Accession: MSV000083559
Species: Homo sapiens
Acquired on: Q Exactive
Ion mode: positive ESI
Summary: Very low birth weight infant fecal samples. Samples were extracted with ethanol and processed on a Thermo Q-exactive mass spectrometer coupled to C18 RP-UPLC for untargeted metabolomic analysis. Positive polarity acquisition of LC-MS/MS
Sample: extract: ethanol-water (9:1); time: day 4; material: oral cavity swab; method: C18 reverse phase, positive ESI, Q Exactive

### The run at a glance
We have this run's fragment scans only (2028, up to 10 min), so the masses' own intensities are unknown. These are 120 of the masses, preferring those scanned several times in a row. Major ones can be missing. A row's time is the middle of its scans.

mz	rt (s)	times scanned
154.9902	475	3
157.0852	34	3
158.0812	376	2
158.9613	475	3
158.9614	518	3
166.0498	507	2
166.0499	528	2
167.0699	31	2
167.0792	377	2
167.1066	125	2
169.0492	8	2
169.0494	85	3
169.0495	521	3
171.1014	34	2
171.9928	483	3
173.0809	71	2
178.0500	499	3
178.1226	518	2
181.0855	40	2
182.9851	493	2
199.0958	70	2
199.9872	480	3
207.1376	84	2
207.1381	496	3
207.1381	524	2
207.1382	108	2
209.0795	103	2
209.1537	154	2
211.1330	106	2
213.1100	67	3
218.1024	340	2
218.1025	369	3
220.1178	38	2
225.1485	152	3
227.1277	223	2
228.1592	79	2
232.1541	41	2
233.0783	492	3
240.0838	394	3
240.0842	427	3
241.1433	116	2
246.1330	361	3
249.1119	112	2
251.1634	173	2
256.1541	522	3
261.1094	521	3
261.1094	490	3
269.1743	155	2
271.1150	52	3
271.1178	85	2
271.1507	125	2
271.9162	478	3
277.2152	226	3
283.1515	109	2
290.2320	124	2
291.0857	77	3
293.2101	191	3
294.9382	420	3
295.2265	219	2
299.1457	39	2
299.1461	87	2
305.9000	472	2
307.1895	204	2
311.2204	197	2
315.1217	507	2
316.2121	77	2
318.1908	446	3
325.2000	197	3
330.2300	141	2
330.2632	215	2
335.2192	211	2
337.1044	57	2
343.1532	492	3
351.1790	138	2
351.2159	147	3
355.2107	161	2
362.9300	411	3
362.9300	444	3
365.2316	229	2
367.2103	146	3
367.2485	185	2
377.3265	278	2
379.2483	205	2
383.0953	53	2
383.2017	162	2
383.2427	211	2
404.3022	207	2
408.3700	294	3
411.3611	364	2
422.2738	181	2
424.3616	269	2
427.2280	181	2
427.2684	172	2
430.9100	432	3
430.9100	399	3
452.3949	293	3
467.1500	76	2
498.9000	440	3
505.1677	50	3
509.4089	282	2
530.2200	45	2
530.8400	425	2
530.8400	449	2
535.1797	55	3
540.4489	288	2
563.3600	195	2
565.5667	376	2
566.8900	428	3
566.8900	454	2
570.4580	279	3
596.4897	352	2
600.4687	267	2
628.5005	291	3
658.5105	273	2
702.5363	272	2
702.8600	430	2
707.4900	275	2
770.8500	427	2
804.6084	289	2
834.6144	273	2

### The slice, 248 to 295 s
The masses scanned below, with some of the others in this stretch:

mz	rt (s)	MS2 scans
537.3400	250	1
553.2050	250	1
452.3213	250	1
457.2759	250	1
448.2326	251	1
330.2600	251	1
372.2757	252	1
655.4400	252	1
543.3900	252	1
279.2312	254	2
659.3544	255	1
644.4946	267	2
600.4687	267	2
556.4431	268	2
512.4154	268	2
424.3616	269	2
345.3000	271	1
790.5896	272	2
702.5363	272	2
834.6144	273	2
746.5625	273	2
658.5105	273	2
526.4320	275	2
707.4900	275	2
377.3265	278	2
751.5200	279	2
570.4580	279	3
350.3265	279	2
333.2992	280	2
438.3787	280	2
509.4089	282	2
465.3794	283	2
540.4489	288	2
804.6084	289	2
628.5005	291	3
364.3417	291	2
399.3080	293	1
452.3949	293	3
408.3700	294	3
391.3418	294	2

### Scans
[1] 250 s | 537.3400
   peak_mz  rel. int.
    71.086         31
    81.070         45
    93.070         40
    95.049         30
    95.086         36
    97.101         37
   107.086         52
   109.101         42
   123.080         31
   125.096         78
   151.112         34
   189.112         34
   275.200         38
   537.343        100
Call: The ion is C30H49O8+.
Peak assignments:
  537.343 = C30H49O8+ precursor
  275.200 = C18H27O2+
  189.112 = C9H17O4+
  151.112 = C10H15O+
  109.101 = C8H13+
  107.086 = C8H11+
  97.101 = C7H13+
  95.086 = C7H11+
  95.049 = C6H7O+
  93.070 = C7H9+
  81.070 = C6H9+
  71.086 = C5H11+

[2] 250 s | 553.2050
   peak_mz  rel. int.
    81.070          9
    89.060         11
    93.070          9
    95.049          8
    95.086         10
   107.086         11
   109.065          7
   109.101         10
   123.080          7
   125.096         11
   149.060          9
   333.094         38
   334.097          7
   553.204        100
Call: Best ion formula, uncertain: C28H34NaO10+. A better scan would help confirm this.
Peak assignments:
  553.204 = C28H34NaO10+ precursor
  333.094 = C15H18NaO7+
  149.060 = C9H9O2+
  109.101 = C8H13+
  109.065 = C7H9O+
  107.086 = C8H11+
  95.086 = C7H11+
  95.049 = C6H7O+
  93.070 = C7H9+
  89.060 = C4H9O2+
  81.070 = C6H9+

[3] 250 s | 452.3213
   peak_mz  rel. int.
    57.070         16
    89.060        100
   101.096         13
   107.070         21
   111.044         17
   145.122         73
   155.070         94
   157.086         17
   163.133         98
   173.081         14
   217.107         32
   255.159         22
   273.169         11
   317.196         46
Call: Likely Bis[2-(2-butoxyethoxy)ethyl] hexandioate, CCCCOCCOCCOC(=O)CCCCC(=O)OCCOCCOCCCC (C22H42O8, [M+NH4]+).
Peak assignments:
  217.107 = C10H17O5+
  173.081 = C8H13O4+
  163.133 = C8H19O3+
  157.086 = C8H13O3+
  155.070 = C8H11O3+
  145.122 = C8H17O2+
  111.044 = C6H7O2+
  107.070 = C4H11O3+
  101.096 = C6H13O+
  89.060 = C4H9O2+
  57.070 = C4H9+
Ranked candidates for C22H42O8 [M+NH4]+:
  0.70 Bis[2-(2-butoxyethoxy)ethyl] hexandioate, CCCCOCCOCCOC(=O)CCCCC(=O)OCCOCCOCCCC
  0.03 bis[2-(2-butoxyethoxy)ethyl] 2-propylpropanedioate, CCCCOCCOCCOC(=O)C(CCC)C(=O)OCCOCCOCCCC
  0.27 not listed

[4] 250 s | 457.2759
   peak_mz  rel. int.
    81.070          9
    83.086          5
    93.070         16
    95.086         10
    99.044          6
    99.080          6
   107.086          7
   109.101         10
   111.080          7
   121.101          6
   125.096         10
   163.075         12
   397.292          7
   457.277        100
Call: Appears at about the same time as scan 3, and the two masses fit one molecule, C22H42O8, as [M+NH4]+ there and [M+Na]+ here. [M+Na]+ of C22H42O8; a weak lead is Bis[2-(2-butoxyethoxy)ethyl] hexandioate, CCCCOCCOCCOC(=O)CCCCC(=O)OCCOCCOCCCC or something close to it. Another ion of the same compound would help confirm this.
Peak assignments:
  457.277 = C22H42NaO8+ precursor
  163.075 = C10H11O2+
  111.080 = C7H11O+
  109.101 = C8H13+
  107.086 = C8H11+
  99.080 = C6H11O+
  99.044 = C5H7O2+
  95.086 = C7H11+
  93.070 = C7H9+
  83.086 = C6H11+
  81.070 = C6H9+

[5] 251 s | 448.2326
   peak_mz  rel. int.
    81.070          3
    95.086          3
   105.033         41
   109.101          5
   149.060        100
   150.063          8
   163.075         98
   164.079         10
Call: Likely formula C24H30O7 ([M+NH4]+, ion C24H34NO7+). Class: Benzene and substituted derivatives.
Peak assignments:
  163.075 = C10H11O2+
  149.060 = C9H9O2+
  109.101 = C8H13+
  105.033 = C7H5O+

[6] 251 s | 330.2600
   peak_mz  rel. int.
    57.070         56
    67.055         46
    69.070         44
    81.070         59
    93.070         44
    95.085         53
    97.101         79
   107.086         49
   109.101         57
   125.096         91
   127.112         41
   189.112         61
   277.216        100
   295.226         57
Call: Best ion formula, uncertain: C16H37NNaO4+. Another ion of the same compound would help confirm this.
Peak assignments:
  127.112 = C8H15O+
  109.101 = C8H13+
  107.086 = C8H11+
  97.101 = C7H13+
  95.085 = C7H11+
  93.070 = C7H9+
  81.070 = C6H9+
  69.070 = C5H9+
  67.055 = C5H7+
  57.070 = C4H9+

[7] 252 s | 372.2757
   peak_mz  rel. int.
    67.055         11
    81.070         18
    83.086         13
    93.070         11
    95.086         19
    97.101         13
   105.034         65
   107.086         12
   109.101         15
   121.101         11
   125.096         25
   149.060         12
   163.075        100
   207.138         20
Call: Best ion formula, uncertain: C20H38NO5+.
Peak assignments:
  163.075 = C10H11O2+
  149.060 = C9H9O2+
  109.101 = C8H13+
  107.086 = C8H11+
  105.034 = C7H5O+
  97.101 = C7H13+
  95.086 = C7H11+
  93.070 = C7H9+
  83.086 = C6H11+
  81.070 = C6H9+
  67.055 = C5H7+

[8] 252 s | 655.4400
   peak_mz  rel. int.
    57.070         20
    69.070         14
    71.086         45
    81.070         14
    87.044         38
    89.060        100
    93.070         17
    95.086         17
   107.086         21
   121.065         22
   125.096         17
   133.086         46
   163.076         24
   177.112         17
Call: Candidate ion formulas, none certain: C36H63O10+, score 0.27. Fragments with one fitting formula: 107.086 C8H11+, 95.086 C7H11+, 93.070 C7H9+, 89.060 C4H9O2+, 87.044 C4H7O2+, 81.070 C6H9+, 71.086 C5H11+, 69.070 C5H9+, 57.070 C4H9+. Possible markers: 89.060 (polyethylene glycol unit).

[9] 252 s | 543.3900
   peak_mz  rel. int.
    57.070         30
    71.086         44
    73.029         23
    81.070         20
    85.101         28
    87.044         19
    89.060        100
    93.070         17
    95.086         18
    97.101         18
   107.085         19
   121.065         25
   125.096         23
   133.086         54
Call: Likely formula C30H54O8 ([M+H]+, ion C30H55O8+).
Peak assignments:
  121.065 = C8H9O+
  107.085 = C8H11+
  97.101 = C7H13+
  95.086 = C7H11+
  93.070 = C7H9+
  87.044 = C4H7O2+
  85.101 = C6H13+
  81.070 = C6H9+
  73.029 = C3H5O2+
  71.086 = C5H11+
  57.070 = C4H9+

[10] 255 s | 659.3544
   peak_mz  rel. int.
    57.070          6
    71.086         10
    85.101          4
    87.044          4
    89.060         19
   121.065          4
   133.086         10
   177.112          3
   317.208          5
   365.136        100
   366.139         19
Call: Fragments with one fitting formula: 89.060 C4H9O2+, 71.086 C5H11+, 57.070 C4H9+. Possible markers: 89.060 (polyethylene glycol unit).

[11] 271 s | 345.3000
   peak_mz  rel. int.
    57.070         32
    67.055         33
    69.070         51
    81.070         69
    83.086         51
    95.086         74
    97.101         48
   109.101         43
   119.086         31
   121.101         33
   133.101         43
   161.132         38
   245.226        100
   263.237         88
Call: Likely formula C20H40O4 ([M+H]+, ion C20H41O4+). Class: Fatty Acyls.
Peak assignments:
  263.237 = C18H31O+
  245.226 = C18H29+
  161.132 = C12H17+
  133.101 = C10H13+
  119.086 = C9H11+
  109.101 = C8H13+
  97.101 = C7H13+
  95.086 = C7H11+
  83.086 = C6H11+
  81.070 = C6H9+
  69.070 = C5H9+
  67.055 = C5H7+
  57.070 = C4H9+
Ranked candidates for C20H40O4 [M+H]+:
  0.09 ethyl 10,18-dihydroxyoctadecanoate, CCOC(=O)CCCCCCCCC(O)CCCCCCCCO
  0.07 ethyl 9,18-dihydroxyoctadecanoate, CCOC(=O)CCCCCCCC(O)CCCCCCCCCO
  0.84 not listed

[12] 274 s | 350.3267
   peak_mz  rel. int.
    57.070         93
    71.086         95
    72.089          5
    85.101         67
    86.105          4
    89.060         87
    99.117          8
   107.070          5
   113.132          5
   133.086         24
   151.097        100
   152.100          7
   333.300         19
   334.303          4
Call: [M+NH4]+ of C19H40O4; a weak lead is 2-[2-(2-tridecoxyethoxy)ethoxy]ethanol, CCCCCCCCCCCCCOCCOCCOCCO or something close to it. Class: Organooxygen compounds.
Peak assignments:
  333.300 = C19H41O4+ (NH3 lost)
  151.097 = C6H15O4+
  113.132 = C8H17+
  107.070 = C4H11O3+
  99.117 = C7H15+
  85.101 = C6H13+
  71.086 = C5H11+
  57.070 = C4H9+

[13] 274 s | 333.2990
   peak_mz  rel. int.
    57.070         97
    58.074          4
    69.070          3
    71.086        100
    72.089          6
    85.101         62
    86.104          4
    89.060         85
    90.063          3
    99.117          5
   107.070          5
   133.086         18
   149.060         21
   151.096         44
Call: Appears at about the same time as scan 12, and together they fit one molecule, C19H40O4, as [M+NH4]+ there and [M+H]+ here. So this ion is probably C19H41O4+.
Peak assignments:
  151.096 = C6H15O4+
  107.070 = C4H11O3+
  99.117 = C7H15+
  85.101 = C6H13+
  71.086 = C5H11+
  57.070 = C4H9+

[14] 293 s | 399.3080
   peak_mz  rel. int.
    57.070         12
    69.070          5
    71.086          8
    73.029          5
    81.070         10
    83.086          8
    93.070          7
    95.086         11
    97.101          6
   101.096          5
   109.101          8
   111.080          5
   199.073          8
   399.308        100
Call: Likely formula C21H44O5 ([M+Na]+, ion C21H44NaO5+). Class: Organooxygen compounds. Another ion of the same compound would help confirm this.
Peak assignments:
  399.308 = C21H44NaO5+ precursor
  111.080 = C7H11O+
  109.101 = C8H13+
  101.096 = C6H13O+
  97.101 = C7H13+
  95.086 = C7H11+
  93.070 = C7H9+
  83.086 = C6H11+
  81.070 = C6H9+
  73.029 = C3H5O2+
  71.086 = C5H11+
  69.070 = C5H9+
  57.070 = C4H9+

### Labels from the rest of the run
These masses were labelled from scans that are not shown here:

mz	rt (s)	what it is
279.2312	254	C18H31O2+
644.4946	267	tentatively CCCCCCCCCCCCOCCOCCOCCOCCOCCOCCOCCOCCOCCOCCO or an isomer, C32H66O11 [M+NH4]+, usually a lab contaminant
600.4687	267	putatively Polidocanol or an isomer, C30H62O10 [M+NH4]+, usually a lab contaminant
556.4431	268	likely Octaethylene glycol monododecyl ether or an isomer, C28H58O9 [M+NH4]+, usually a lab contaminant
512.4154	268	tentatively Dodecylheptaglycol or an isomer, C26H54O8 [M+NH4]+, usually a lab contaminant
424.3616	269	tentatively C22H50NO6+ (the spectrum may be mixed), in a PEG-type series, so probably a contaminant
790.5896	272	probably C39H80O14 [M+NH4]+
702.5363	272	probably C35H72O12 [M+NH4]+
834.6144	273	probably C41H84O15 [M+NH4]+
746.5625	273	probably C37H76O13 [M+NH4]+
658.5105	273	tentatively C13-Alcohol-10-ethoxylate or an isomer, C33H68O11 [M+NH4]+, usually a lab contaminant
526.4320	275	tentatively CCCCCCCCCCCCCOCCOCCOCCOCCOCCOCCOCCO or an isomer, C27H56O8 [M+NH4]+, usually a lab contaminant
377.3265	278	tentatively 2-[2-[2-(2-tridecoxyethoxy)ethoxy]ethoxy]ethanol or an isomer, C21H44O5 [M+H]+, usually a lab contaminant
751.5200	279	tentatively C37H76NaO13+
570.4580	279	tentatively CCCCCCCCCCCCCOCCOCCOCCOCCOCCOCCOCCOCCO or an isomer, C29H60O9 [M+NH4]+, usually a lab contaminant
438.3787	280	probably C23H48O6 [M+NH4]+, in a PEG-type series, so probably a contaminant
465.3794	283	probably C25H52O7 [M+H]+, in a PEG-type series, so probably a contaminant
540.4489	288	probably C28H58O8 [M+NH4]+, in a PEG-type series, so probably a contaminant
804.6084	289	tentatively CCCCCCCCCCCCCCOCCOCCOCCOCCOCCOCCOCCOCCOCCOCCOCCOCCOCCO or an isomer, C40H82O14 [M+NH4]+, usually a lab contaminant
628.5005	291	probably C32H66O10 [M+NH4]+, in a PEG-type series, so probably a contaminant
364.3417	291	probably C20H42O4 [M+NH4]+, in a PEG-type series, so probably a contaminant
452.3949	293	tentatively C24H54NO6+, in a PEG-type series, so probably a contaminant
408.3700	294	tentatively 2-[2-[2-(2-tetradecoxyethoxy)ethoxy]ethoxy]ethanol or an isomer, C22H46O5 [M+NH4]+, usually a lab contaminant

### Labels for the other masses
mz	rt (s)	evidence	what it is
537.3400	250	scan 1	C30H49O8+
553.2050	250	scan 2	tentatively C28H34NaO10+
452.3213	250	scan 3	likely Bis[2-(2-butoxyethoxy)ethyl] hexandioate, C22H42O8 [M+NH4]+, usually a lab contaminant
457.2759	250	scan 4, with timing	probably [M+Na]+ of the molecule that gives 452.3213 (likely Bis[2-(2-butoxyethoxy)ethyl] hexandioate), usually a lab contaminant
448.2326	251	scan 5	probably C24H30O7 [M+NH4]+
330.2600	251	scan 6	tentatively C16H37NNaO4+
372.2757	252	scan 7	tentatively C20H38NO5+
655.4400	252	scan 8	unknown
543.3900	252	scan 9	probably C30H54O8 [M+H]+
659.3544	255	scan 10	unknown
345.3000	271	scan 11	probably C20H40O4 [M+H]+
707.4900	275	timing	probably [M+Na]+ of the molecule that gives 702.5363 (C35H72O12)
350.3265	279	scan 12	tentatively 2-[2-(2-tridecoxyethoxy)ethoxy]ethanol or an isomer, C19H40O4 [M+NH4]+, usually a lab contaminant
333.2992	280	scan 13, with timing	probably [M+H]+ of the molecule that gives 350.3265 (tentatively 2-[2-(2-tridecoxyethoxy)ethoxy]ethanol or an isomer), usually a lab contaminant
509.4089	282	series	probably a PEG-type polymer or detergent, in a series with steps of C2H4O
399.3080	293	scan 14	probably C21H44O5 [M+Na]+
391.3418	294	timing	probably [M+H]+ of the molecule that gives 408.3700 (C22H46O5), usually a lab contaminant

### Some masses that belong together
- At 250 s, 2 masses probably come from one molecule, likely Bis[2-(2-butoxyethoxy)ethyl] hexandioate (C22H42O8), usually a lab contaminant: 452.3213 [M+NH4]+ and 457.2759 [M+Na]+.
- At 272 s, 2 masses probably come from one molecule, C35H72O12: 702.5363 [M+NH4]+ and 707.4900 [M+Na]+.
- At 279 s, 2 masses probably come from one molecule, tentatively 2-[2-(2-tridecoxyethoxy)ethoxy]ethanol or an isomer (C19H40O4), usually a lab contaminant: 350.3265 [M+NH4]+ and 333.2992 [M+H]+.
- At 294 s, 2 masses probably come from one molecule, tentatively 2-[2-[2-(2-tetradecoxyethoxy)ethoxy]ethoxy]ethanol or an isomer (C22H46O5), usually a lab contaminant: 408.3700 [M+NH4]+ and 391.3418 [M+H]+.